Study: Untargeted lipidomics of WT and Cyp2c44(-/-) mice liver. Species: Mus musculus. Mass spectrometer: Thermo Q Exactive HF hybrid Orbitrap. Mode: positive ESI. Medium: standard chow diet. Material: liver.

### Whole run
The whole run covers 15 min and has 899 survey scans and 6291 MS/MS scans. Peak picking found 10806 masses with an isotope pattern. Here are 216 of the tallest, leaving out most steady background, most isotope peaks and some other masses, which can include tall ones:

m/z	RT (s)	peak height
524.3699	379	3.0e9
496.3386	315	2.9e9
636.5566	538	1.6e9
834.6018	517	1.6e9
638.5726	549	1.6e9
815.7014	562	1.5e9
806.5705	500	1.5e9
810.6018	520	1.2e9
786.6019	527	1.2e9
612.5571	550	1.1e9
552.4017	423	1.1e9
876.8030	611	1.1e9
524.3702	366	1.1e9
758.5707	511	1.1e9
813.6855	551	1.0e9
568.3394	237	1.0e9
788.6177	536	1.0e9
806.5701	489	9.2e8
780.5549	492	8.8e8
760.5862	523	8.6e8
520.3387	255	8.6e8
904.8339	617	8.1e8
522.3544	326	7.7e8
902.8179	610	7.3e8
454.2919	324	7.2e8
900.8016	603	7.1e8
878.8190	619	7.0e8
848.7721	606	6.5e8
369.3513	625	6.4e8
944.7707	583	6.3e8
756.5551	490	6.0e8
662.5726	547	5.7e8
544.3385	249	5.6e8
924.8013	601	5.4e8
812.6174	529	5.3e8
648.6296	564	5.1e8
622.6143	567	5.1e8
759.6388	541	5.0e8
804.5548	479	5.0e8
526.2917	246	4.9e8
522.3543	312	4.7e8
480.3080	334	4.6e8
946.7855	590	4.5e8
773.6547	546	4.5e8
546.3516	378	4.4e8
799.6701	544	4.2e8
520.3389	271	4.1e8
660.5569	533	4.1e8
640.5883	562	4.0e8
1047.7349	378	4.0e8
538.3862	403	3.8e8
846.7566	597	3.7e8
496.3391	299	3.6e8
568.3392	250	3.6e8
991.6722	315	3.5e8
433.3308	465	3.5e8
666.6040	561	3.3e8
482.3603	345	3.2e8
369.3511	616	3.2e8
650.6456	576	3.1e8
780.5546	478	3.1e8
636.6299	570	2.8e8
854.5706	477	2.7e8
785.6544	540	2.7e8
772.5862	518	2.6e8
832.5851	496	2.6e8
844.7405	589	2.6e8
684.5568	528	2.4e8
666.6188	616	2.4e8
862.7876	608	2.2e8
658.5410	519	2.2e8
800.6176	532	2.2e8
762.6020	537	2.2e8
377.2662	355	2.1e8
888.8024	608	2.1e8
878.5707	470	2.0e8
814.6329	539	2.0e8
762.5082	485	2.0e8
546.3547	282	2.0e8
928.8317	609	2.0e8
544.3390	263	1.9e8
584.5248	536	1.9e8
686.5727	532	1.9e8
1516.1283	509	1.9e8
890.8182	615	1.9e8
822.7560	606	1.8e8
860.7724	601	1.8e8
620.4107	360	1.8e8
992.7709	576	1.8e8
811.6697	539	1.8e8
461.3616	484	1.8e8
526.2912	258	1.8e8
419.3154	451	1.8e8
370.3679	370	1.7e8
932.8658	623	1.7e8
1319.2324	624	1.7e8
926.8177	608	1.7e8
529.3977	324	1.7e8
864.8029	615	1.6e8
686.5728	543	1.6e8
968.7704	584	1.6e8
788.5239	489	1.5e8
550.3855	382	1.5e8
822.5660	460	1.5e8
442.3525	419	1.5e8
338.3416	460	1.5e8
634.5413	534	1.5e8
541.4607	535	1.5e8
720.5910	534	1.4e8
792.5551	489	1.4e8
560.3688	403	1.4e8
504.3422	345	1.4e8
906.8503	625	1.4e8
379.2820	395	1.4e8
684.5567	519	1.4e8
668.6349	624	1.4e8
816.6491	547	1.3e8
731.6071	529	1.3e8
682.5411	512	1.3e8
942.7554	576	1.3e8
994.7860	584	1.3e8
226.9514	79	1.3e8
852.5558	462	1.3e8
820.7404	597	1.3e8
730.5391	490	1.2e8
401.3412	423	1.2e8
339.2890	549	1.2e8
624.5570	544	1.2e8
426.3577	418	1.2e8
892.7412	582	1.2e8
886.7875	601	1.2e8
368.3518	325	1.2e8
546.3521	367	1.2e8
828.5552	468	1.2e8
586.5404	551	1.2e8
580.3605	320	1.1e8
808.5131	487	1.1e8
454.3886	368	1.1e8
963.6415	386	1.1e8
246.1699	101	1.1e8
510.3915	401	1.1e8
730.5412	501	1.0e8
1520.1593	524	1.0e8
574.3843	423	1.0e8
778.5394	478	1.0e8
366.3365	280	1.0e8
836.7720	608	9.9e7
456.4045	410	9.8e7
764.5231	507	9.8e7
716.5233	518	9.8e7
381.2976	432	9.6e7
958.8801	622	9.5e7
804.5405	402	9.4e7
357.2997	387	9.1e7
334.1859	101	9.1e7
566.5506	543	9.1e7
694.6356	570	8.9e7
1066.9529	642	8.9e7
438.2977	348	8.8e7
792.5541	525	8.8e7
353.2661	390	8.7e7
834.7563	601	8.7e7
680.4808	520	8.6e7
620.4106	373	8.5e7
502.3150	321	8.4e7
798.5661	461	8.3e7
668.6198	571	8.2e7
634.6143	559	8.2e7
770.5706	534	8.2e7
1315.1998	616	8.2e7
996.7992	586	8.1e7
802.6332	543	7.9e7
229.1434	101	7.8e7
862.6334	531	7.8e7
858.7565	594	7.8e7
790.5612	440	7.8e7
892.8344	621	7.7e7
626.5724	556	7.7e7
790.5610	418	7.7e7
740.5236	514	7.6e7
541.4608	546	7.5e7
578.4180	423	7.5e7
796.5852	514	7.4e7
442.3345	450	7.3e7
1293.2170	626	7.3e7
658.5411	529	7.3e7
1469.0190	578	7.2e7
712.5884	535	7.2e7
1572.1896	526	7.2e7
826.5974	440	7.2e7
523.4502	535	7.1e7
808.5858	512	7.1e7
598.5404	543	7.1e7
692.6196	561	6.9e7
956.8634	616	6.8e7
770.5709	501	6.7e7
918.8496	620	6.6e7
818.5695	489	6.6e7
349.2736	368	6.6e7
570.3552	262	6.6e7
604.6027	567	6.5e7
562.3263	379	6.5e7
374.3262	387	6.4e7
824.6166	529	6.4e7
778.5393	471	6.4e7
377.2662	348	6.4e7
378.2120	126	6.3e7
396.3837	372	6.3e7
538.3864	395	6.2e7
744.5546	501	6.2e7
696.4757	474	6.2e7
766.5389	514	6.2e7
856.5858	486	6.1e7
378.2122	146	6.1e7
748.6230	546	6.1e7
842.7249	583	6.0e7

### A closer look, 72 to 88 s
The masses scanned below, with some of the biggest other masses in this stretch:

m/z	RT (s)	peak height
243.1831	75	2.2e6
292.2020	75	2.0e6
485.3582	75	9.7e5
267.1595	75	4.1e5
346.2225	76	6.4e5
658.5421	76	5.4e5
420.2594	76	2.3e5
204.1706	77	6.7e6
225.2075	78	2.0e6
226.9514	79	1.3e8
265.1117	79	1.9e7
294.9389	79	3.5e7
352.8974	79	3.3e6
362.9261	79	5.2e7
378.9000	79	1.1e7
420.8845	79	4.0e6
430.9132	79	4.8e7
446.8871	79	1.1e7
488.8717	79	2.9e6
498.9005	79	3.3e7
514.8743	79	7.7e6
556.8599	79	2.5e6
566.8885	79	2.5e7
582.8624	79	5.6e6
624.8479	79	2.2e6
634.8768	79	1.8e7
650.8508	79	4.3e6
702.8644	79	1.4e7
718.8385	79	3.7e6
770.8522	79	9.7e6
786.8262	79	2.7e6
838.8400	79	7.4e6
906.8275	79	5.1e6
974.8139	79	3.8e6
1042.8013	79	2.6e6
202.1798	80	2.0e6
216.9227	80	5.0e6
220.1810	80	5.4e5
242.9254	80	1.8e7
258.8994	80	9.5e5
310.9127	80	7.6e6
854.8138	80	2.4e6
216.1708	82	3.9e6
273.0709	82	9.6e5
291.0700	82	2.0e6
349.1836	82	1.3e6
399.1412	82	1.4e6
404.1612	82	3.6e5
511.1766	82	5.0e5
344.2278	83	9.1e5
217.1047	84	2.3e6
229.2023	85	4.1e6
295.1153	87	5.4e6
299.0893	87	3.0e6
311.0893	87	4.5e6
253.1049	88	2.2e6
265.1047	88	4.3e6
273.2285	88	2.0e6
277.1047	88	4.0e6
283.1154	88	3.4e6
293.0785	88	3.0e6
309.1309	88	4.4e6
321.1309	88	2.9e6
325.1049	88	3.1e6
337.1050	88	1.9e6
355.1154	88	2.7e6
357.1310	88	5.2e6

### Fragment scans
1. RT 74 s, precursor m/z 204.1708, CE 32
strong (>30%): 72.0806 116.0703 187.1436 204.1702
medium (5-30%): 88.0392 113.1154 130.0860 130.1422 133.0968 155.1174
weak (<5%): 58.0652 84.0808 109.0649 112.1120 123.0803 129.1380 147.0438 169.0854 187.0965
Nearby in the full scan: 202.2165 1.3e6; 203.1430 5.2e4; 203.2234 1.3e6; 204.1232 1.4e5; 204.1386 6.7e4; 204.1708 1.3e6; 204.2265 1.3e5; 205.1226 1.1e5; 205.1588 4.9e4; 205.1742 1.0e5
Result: Level 3: related to the [M+H]+ ion of 3-hydroxypropionyl spermidine, NCCCNCCCCNC(=O)CCO, with -CH2 (-14.0157 Da). Likely C9H21N3O2, observed as [M+H]+. Suggests one CH2 fewer (demethylated form or lower homolog). The scaffold is a hypothesis.
Fragment ions: 204.1702 = C9H22N3O2+ (precursor); 187.1436 = C9H19N2O2+ (loss of NH3); 155.1174 = C8H15N2O+; 133.0968 = C5H13N2O2+ (loss of C4H9N); 130.0860 = C6H12NO2+ (loss of C3H10N2); 129.1380 = C7H17N2+ (loss of C2H5NO2); 116.0703 = C5H10NO2+ (loss of C4H12N2); 112.1120 = C7H14N+ (loss of C2H8N2O2); 88.0392 = C3H6NO2+; 84.0808 = C5H10N+; 72.0806 = C4H10N+; 58.0652 = C3H8N+

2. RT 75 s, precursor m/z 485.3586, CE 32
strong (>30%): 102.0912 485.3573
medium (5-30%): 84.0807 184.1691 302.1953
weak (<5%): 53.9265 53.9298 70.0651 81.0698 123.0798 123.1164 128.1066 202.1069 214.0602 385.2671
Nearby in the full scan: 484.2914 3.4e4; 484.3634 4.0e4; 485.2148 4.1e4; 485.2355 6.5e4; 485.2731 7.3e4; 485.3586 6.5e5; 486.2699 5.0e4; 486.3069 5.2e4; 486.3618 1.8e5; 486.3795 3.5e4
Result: Likely CC1(C)CC(OC(=O)CCC(=O)OC2CC(C)(C)N(CCO)C(C)(C)C2)CC(C)(C)N1CCO (C26H48N2O6, [M+H]+). (p = 0.71).
Structure candidates for C26H48N2O6 [M+H]+, most likely first: CC1(C)CC(OC(=O)CCC(=O)OC2CC(C)(C)N(CCO)C(C)(C)C2)CC(C)(C)N1CCO 0.71; CCON1C(C)(C)CC(OC(=O)CCC(=O)OC2CC(C)(C)N(OCC)C(C)(C)C2)CC1(C)C 0.04; something else 0.25
Fragment ions: 485.3573 = C26H49N2O6+ (precursor); 302.1953 = C15H28NO5+ from *OC(=O)CCC(=O)OC1CC(C)(C)N(CCO)C(C)(C)C1; 202.1069 = C9H16NO4+; 184.1691 = C11H22NO+ from *C1CC(C)(C)N(CCO)C(C)(C)C1; 128.1066 = C7H14NO+; 102.0912 = C5H12NO+; 84.0807 = C5H10N+ tetrahydropyridinium (piperidine type); 81.0698 = C6H9+

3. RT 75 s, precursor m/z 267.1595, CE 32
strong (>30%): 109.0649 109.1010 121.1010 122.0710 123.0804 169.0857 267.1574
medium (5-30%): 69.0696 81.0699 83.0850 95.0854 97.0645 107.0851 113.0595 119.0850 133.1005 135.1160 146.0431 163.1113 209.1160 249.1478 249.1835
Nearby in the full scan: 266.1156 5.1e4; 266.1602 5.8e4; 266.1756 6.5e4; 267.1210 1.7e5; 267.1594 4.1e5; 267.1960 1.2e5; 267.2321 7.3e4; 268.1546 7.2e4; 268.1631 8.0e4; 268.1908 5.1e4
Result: Low-mass fragments fit 135.1160 C10H15+, 133.1005 C10H13+, 119.0850 C9H11+, 109.1010 C8H13+, 109.0649 C7H9O+, 107.0851 C8H11+, 95.0854 C7H11+, 83.0850 C6H11+, 81.0699 C6H9+, 69.0696 C5H9+. Formula: undetermined. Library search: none. The spectrum may be mixed.

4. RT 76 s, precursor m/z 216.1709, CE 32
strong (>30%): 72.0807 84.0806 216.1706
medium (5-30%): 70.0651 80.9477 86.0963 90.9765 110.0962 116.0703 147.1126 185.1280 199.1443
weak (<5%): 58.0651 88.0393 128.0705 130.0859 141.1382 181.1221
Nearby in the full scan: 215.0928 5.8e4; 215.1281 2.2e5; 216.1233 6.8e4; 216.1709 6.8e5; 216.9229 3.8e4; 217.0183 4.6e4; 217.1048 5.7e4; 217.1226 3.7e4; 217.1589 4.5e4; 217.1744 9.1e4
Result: Likely formula C10H21N3O2 ([M+H]+, ion C10H22N3O2+). (p = 0.85).
Fragment ions: 216.1706 = C10H22N3O2+ (precursor); 199.1443 = C10H19N2O2+ (loss of NH3); 185.1280 = C9H17N2O2+ (loss of CH5N); 147.1126 = C6H15N2O2+ (loss of C4H7N); 141.1382 = C8H17N2+ (loss of C2H5NO2); 128.0705 = C6H10NO2+ (loss of C4H12N2); 116.0703 = C5H10NO2+; 110.0962 = C7H12N+; 86.0963 = C5H12N+; 84.0806 = C5H10N+; 72.0807 = C4H10N+; 70.0651 = C4H8N+

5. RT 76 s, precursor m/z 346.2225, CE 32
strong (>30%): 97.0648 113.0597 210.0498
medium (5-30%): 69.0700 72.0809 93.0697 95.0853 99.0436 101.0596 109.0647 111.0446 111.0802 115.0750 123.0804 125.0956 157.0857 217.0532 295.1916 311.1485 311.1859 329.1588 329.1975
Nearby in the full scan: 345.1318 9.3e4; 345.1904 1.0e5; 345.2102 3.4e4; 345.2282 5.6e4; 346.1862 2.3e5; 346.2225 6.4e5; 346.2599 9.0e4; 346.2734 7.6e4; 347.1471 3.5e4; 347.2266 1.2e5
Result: Best ion formula, uncertain: C17H32NO6+. (p = 0.53).
Fragment ions: 311.1859 = C17H27O5+ (loss of H2O + NH3); 157.0857 = C8H13O3+; 125.0956 = C8H13O+; 115.0750 = C6H11O2+; 113.0597 = C6H9O2+; 111.0802 = C7H11O+; 111.0446 = C6H7O2+; 109.0647 = C7H9O+; 101.0596 = C5H9O2+; 99.0436 = C5H7O2+; 97.0648 = C6H9O+; 95.0853 = C7H11+; 93.0697 = C7H9+; 69.0700 = C5H9+

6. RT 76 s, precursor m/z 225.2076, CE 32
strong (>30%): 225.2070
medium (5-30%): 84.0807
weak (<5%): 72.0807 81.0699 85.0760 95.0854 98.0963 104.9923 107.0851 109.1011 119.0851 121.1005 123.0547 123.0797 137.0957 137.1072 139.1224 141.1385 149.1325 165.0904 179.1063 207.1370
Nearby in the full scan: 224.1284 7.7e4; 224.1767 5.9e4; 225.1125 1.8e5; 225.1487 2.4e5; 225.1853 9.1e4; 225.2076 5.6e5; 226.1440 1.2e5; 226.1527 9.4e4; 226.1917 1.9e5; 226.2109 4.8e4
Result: Best ion formula, uncertain: C12H25N4+. (p = 0.53).
Structure candidates for C12H24N4 [M+H]+, most likely first: 1,4,8,11-tetrazatricyclo[9.3.1.14,8]hexadecane, C1CN2CCN3CCCN(CCN(C1)C2)C3 0.16; 2,3-dimethyl-1,4,8,11-tetrazacyclotetradeca-1,3-diene, CC1=NCCCNCCNCCCN=C1C 0.07; 5,7-dimethyl-1,4,8,11-tetrazacyclotetradeca-4,7-diene, CC1=NCCNCCCNCCN=C(C)C1 0.04; 5,12-dimethyl-1,4,8,11-tetrazacyclotetradeca-4,11-diene, CC1=NCCNCCC(C)=NCCNCC1 0.04; CC1CC2NC(C)CC3NC(C)CC(N1)N32 0.03; something else 0.66
Fragment ions: 225.2070 = C12H25N4+ (precursor); 141.1385 = C8H17N2+ (loss of C4H8N2); 139.1224 = C8H15N2+ (loss of C4H10N2); 137.1072 = C8H13N2+ (loss of C4H12N2); 119.0851 = C9H11+; 109.1011 = C8H13+; 107.0851 = C8H11+; 98.0963 = C6H12N+; 95.0854 = C7H11+; 85.0760 = C4H9N2+; 84.0807 = C5H10N+; 81.0699 = C6H9+; 72.0807 = C4H10N+

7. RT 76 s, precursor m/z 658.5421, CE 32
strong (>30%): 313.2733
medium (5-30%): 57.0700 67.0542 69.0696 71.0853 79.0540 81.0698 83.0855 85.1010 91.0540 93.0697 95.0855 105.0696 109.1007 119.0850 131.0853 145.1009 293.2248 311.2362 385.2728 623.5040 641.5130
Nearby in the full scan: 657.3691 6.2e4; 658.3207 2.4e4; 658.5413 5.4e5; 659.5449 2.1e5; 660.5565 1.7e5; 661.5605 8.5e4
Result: [M+NH4]+ of DG 16:0_22:6, C41H68O5 (rule-based lipid annotation). Chain lengths come from the fragments; sn-positions and double-bond positions are open.
Fragment ions: 641.5130 = C41H69O5+ (loss of NH3); 623.5040 = C41H67O4+ (loss of H2O + NH3); 385.2728 = C25H37O3+; 313.2733 = C19H37O3+; 311.2362 = C22H31O+; 293.2248 = C22H29+; 145.1009 = C11H13+; 131.0853 = C10H11+; 119.0850 = C9H11+; 109.1007 = C8H13+; 105.0696 = C8H9+; 95.0855 = C7H11+; 93.0697 = C7H9+; 91.0540 = C7H7+; 85.1010 = C6H13+; 83.0855 = C6H11+; 81.0698 = C6H9+; 79.0540 = C6H7+; 71.0853 = C5H11+; 69.0696 = C5H9+; 67.0542 = C5H7+; 57.0700 = C4H9+

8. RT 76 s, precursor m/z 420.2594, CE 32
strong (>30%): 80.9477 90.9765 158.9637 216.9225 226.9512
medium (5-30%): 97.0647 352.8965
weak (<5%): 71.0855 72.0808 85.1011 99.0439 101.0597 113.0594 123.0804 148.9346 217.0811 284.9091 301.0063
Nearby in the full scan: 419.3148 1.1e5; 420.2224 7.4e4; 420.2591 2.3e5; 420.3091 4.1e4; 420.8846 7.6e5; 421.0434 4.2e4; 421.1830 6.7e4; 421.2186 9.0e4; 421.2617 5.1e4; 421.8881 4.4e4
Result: Best ion formula, uncertain: C20H38NO8+. This scan alone may not settle the call. Much of the strong signal is not assigned to this ion. The spectrum may be mixed.

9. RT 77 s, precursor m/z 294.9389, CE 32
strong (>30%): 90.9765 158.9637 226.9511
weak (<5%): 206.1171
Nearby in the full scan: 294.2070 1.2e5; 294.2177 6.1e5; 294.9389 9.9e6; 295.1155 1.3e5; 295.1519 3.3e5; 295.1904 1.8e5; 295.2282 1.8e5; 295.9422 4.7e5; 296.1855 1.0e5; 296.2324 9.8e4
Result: Reads as salt cluster ion. (p = 0.80)

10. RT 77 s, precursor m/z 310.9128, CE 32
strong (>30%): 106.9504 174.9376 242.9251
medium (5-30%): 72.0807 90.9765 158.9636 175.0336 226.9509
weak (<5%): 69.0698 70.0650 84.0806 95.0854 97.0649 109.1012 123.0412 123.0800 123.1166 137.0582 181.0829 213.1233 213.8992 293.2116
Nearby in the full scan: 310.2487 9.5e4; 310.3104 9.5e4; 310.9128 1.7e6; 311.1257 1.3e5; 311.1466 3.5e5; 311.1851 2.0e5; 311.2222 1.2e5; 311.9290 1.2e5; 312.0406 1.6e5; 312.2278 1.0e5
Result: Reads as inorganic or metal-containing ion. (p = 0.80)

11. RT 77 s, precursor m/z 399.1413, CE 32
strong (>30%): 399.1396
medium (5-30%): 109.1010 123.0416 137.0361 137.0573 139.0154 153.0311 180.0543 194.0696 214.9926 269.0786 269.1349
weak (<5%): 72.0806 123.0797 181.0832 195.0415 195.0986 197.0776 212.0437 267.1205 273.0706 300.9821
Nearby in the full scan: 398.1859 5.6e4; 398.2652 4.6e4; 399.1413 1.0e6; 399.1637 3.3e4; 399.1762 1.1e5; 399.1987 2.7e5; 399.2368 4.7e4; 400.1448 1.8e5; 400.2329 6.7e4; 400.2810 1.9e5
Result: Likely formula C17H28O8 ([M+K]+, ion C17H28KO8+). This ion alone may not settle the call. (p = 0.70).
Fragment ions: 399.1396 = C17H28KO8+ (precursor); 269.0786 = C11H18KO5+; 267.1205 = C14H19O5+; 195.0415 = C8H12KO3+; 153.0311 = C6H10KO2+; 139.0154 = C5H8KO2+; 137.0361 = C6H10KO+; 109.1010 = C8H13+

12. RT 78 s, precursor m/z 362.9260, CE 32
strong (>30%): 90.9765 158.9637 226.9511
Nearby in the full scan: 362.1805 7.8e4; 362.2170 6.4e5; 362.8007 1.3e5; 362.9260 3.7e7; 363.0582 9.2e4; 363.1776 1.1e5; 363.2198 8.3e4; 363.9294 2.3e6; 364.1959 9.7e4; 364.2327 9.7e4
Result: Reads as salt cluster ion. (p = 0.80)

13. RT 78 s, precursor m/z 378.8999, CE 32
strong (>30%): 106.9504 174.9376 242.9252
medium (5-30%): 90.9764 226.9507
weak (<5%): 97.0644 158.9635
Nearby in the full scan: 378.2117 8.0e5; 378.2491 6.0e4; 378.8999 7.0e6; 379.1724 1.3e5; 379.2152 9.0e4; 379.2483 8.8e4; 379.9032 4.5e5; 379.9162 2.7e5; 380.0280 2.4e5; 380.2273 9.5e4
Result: Reads as inorganic or metal-containing ion. (p = 0.80)

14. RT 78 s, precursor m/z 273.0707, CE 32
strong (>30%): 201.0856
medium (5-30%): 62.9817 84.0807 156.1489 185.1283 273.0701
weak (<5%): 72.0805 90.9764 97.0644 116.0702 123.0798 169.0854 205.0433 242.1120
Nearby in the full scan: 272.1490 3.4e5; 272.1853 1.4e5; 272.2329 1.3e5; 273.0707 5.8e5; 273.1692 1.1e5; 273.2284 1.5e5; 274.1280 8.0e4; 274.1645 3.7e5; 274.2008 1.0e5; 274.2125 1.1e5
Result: Low-mass fragments fit 84.0807 C5H10N+. Ranked ion formulas (unconfirmed): C10H13N2O7+ 0.10. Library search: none.

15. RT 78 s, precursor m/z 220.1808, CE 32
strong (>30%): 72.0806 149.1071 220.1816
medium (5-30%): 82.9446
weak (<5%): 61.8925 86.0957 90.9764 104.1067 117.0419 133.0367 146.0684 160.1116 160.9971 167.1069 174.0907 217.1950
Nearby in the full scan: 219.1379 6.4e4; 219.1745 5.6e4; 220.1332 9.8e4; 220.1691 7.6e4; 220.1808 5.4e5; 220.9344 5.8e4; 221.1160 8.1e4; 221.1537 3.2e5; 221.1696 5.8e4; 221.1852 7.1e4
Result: Likely formula C13H21N3 ([M+H]+, ion C13H22N3+). (p = 0.75).
Fragment ions: 220.1816 = C13H22N3+ (precursor); 149.1071 = C9H13N2+ (loss of C4H9N); 72.0806 = C4H10N+

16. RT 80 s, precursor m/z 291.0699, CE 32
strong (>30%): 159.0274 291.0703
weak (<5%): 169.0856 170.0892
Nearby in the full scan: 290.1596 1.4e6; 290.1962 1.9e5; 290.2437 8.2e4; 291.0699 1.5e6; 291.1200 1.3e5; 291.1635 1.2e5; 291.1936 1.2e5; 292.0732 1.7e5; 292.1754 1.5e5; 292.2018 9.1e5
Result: Likely Inosine, O=c1nc[nH]c2c1ncn2C1OC(CO)C(O)C1O (C10H12N4O5, [M+Na]+). (p = 0.73).
Structure candidates for C10H12N4O5 [M+Na]+, most likely first: Inosine, O=c1nc[nH]c2c1ncn2C1OC(CO)C(O)C1O 0.73; Allopurinol riboside, OCC1OC(n2ncc3c(O)ncnc32)C(O)C1O 0.06; something else 0.21
Fragment ions: 291.0703 = C10H12N4NaO5+ (precursor); 159.0274 = C5H4N4NaO+

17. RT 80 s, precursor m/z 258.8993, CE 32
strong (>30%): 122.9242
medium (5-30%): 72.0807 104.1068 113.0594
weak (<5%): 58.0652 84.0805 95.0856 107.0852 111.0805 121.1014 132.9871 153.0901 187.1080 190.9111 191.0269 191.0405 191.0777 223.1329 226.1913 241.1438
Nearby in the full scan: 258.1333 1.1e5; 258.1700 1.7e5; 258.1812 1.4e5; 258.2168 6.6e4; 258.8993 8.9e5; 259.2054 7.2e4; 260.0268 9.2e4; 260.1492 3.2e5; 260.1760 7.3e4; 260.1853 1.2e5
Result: Likely salt cluster ion: C3H3O6Na2K2+. (p = 0.95)

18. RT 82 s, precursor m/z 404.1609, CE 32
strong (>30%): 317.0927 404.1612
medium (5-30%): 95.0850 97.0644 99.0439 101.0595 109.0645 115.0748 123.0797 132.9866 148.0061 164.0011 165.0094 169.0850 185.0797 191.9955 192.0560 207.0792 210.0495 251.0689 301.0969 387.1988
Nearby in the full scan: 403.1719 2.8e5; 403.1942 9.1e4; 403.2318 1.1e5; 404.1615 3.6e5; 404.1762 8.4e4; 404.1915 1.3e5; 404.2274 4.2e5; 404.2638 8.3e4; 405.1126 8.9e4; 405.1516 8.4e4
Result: Low-mass fragments fit 95.0850 C7H11+. Formula: undetermined. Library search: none. The spectrum may be mixed.

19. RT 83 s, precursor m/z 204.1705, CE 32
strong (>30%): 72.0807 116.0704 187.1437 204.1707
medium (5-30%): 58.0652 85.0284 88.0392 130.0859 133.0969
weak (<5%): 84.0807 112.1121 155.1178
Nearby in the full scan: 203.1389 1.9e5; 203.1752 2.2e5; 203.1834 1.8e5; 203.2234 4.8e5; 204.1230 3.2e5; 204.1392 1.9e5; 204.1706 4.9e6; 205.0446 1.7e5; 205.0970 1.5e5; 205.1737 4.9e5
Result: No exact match. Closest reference: 3-hydroxypropionyl spermidine, NCCCNCCCCNC(=O)CCO ([M+H]+ 218.1863), shifted by -14.0157 (-CH2). That gives C9H21N3O2 ([M+H]+). Reads as one CH2 fewer (demethylated form or lower homolog). The link is tentative.
Fragment ions: 204.1707 = C9H22N3O2+ (precursor); 187.1437 = C9H19N2O2+ (loss of NH3); 155.1178 = C8H15N2O+; 133.0969 = C5H13N2O2+ (loss of C4H9N); 130.0859 = C6H12NO2+ (loss of C3H10N2); 116.0704 = C5H10NO2+ (loss of C4H12N2); 112.1121 = C7H14N+ (loss of C2H8N2O2); 88.0392 = C3H6NO2+; 84.0807 = C5H10N+; 72.0807 = C4H10N+; 58.0652 = C3H8N+

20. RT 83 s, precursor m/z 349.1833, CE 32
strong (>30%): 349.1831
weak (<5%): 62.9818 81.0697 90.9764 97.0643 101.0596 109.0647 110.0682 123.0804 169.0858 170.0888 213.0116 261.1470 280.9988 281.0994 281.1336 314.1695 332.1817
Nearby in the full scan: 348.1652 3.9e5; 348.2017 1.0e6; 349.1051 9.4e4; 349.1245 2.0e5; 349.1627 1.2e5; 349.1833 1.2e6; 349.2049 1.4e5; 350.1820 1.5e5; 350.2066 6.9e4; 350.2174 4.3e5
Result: C14H30O8, seen as [M+Na]+; assigned to heptaethylene glycol, OCCOCCOCCOCCOCCOCCOCCO. This ion alone may not settle the call. (p = 0.91).
Fragment ions: 349.1831 = C14H30NaO8+ (precursor); 169.0858 = C9H13O3+; 109.0647 = C7H9O+; 101.0596 = C5H9O2+; 97.0643 = C6H9O+; 81.0697 = C6H9+

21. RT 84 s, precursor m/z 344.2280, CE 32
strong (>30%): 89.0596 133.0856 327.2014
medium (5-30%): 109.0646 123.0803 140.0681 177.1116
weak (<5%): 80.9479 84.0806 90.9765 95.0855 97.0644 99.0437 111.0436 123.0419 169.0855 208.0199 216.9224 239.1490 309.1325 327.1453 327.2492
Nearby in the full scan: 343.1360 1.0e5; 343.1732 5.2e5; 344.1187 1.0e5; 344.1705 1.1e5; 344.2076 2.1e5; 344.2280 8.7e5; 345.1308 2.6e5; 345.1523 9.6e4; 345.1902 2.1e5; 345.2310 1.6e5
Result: Elutes with scan 20, and together they fit one molecule, C14H30O8, as [M+Na]+ there and [M+NH4]+ here. C14H30O8, seen as [M+NH4]+; assigned to heptaethylene glycol, OCCOCCOCCOCCOCCOCCOCCO. (p = 0.92).
Structure candidates for C14H30O8 [M+NH4]+, most likely first: heptaethylene glycol, OCCOCCOCCOCCOCCOCCOCCO 0.92; something else 0.08
Fragment ions: 327.2014 = C14H31O8+ (loss of NH3); 177.1116 = C8H17O4+ from *CCOCCOCCOCCO; 169.0855 = C9H13O3+; 133.0856 = C6H13O3+ from *CCOCCOCCO; 111.0436 = C6H7O2+; 109.0646 = C7H9O+; 97.0644 = C6H9O+; 89.0596 = C4H9O2+ from *CCOCCO

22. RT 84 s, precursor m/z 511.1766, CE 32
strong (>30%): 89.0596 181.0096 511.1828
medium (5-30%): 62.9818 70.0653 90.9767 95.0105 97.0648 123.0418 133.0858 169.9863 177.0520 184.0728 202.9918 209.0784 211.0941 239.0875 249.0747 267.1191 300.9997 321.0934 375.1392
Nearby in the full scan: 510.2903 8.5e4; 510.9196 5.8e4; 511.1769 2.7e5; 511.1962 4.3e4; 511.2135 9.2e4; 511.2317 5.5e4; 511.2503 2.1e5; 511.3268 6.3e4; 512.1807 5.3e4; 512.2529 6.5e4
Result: Low-mass fragments fit 89.0596 C4H9O2+, 70.0653 C4H8N+. Possible markers: 89.0596 (polyethylene glycol unit), 70.0653 (proline immonium). Formula: undetermined. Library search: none. The spectrum may be mixed.

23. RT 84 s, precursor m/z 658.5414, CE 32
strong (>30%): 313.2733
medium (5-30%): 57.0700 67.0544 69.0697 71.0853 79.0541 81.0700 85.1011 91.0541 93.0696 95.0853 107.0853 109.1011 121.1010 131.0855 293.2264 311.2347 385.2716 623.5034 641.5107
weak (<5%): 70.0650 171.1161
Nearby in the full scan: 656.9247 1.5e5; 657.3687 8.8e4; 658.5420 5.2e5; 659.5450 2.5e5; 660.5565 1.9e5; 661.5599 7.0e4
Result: DG 16:0_22:6, C41H68O5, [M+NH4]+; diacylglycerol by its class-specific fragments.
Fragment ions: 641.5107 = C41H69O5+ (loss of NH3); 623.5034 = C41H67O4+ (loss of H2O + NH3); 385.2716 = C25H37O3+; 313.2733 = C19H37O3+; 311.2347 = C22H31O+; 293.2264 = C22H29+; 171.1161 = C13H15+; 131.0855 = C10H11+; 109.1011 = C8H13+; 107.0853 = C8H11+; 95.0853 = C7H11+; 93.0696 = C7H9+; 91.0541 = C7H7+; 85.1011 = C6H13+; 81.0700 = C6H9+; 79.0541 = C6H7+; 71.0853 = C5H11+; 70.0650 = C4H8N+; 69.0697 = C5H9+; 67.0544 = C5H7+; 57.0700 = C4H9+

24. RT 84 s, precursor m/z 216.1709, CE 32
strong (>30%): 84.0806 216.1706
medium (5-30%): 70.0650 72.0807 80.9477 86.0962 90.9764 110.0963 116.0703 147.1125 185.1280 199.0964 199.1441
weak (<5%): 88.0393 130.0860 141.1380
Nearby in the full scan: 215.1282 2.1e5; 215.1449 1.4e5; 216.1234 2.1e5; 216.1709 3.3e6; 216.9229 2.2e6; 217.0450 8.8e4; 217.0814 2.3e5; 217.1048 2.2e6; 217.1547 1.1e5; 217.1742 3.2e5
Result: Likely formula C10H21N3O2 ([M+H]+, ion C10H22N3O2+). (p = 0.86).
Fragment ions: 216.1706 = C10H22N3O2+ (precursor); 199.1441 = C10H19N2O2+ (loss of NH3); 185.1280 = C9H17N2O2+ (loss of CH5N); 147.1125 = C6H15N2O2+ (loss of C4H7N); 141.1380 = C8H17N2+ (loss of C2H5NO2); 116.0703 = C5H10NO2+; 110.0963 = C7H12N+; 86.0962 = C5H12N+; 84.0806 = C5H10N+; 72.0807 = C4H10N+; 70.0650 = C4H8N+

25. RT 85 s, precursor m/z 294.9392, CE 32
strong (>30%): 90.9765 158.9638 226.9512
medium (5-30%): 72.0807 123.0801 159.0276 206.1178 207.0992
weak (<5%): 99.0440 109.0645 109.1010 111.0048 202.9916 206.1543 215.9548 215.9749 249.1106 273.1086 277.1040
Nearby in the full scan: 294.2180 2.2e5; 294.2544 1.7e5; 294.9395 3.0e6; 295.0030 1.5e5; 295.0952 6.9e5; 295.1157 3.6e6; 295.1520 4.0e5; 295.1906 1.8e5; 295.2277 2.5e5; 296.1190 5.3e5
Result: Reads as salt cluster ion. (p = 0.97) The spectrum may be mixed.

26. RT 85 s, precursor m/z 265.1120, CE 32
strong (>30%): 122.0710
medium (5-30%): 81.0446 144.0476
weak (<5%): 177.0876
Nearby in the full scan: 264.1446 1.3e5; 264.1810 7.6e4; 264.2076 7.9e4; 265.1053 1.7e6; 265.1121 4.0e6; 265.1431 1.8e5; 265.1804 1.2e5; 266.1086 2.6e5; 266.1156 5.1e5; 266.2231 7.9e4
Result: Composition C12H17N4OS+; not identified further. (p = 1.00).
Fragment ions: 144.0476 = C6H10NOS+; 122.0710 = C6H8N3+; 81.0446 = C4H5N2+

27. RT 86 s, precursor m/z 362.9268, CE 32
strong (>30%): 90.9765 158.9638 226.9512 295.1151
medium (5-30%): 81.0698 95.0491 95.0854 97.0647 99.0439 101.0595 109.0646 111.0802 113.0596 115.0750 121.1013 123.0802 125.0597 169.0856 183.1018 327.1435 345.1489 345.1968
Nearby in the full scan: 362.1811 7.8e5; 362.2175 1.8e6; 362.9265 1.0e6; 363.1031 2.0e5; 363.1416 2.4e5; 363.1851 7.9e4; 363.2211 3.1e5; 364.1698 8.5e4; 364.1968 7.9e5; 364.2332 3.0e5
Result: Reads as salt cluster ion. This scan alone may not settle the call. (p = 0.78) The spectrum may be mixed.

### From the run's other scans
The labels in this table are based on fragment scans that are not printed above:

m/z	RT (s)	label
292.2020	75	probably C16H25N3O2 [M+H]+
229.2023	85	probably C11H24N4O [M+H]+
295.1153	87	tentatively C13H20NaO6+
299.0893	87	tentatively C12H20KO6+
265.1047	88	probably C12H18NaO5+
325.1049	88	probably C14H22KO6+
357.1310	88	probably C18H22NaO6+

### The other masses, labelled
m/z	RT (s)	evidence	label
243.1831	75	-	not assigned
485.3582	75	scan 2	likely CC1(C)CC(OC(=O)CCC(=O)OC2CC(C)(C)N(CCO)C(C)(C)C2)CC(C)(C)N1CCO, C26H48N2O6 [M+H]+, usually a lab contaminant
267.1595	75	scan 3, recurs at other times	not assigned (perhaps background, or a peak's tail)
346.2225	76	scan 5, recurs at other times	tentatively C17H32NO6+ (perhaps background, or a peak's tail)
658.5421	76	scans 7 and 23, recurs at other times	DG 16:0_22:6, C41H68O5 [M+NH4]+ (perhaps background, or a peak's tail)
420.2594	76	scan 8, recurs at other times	tentatively C20H38NO8+ (the spectrum may be mixed) (perhaps background, or a peak's tail)
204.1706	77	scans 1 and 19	probably C9H21N3O2 [M+H]+
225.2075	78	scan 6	tentatively C12H25N4+
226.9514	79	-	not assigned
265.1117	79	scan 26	C12H17N4OS+
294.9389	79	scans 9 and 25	probably a salt cluster ion
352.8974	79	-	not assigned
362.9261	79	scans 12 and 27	probably a salt cluster ion
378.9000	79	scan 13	probably an inorganic or metal-containing ion
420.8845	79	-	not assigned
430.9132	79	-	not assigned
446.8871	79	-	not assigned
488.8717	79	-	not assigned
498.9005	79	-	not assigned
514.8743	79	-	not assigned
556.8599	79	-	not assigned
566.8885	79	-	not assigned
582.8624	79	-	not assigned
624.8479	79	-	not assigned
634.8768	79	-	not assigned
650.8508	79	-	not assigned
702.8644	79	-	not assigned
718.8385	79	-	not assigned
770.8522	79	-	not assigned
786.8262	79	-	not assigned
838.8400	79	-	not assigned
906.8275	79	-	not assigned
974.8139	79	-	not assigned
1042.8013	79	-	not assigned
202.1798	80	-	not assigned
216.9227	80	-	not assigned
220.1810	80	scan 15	probably C13H21N3 [M+H]+
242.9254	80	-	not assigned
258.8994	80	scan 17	probably a salt cluster ion
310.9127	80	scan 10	probably an inorganic or metal-containing ion
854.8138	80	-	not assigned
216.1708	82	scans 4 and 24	probably C10H21N3O2 [M+H]+
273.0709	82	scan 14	not assigned
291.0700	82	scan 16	likely Inosine, C10H12N4O5 [M+Na]+
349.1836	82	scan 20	likely heptaethylene glycol, C14H30O8 [M+Na]+, usually a lab contaminant
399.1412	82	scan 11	probably C17H28O8 [M+K]+
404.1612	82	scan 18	not assigned
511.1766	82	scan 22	not assigned
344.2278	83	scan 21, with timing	probably [M+NH4]+ of the molecule that gives 349.1836 (likely heptaethylene glycol), usually a lab contaminant
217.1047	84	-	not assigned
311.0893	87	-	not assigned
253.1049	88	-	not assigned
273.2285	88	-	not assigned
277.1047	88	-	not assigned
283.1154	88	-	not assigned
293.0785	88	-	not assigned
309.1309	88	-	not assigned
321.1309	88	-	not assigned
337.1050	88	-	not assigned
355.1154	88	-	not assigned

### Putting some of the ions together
- At 82 s, 2 masses probably come from one molecule, likely heptaethylene glycol (C14H30O8), usually a lab contaminant: 349.1836 [M+Na]+ and 344.2278 [M+NH4]+.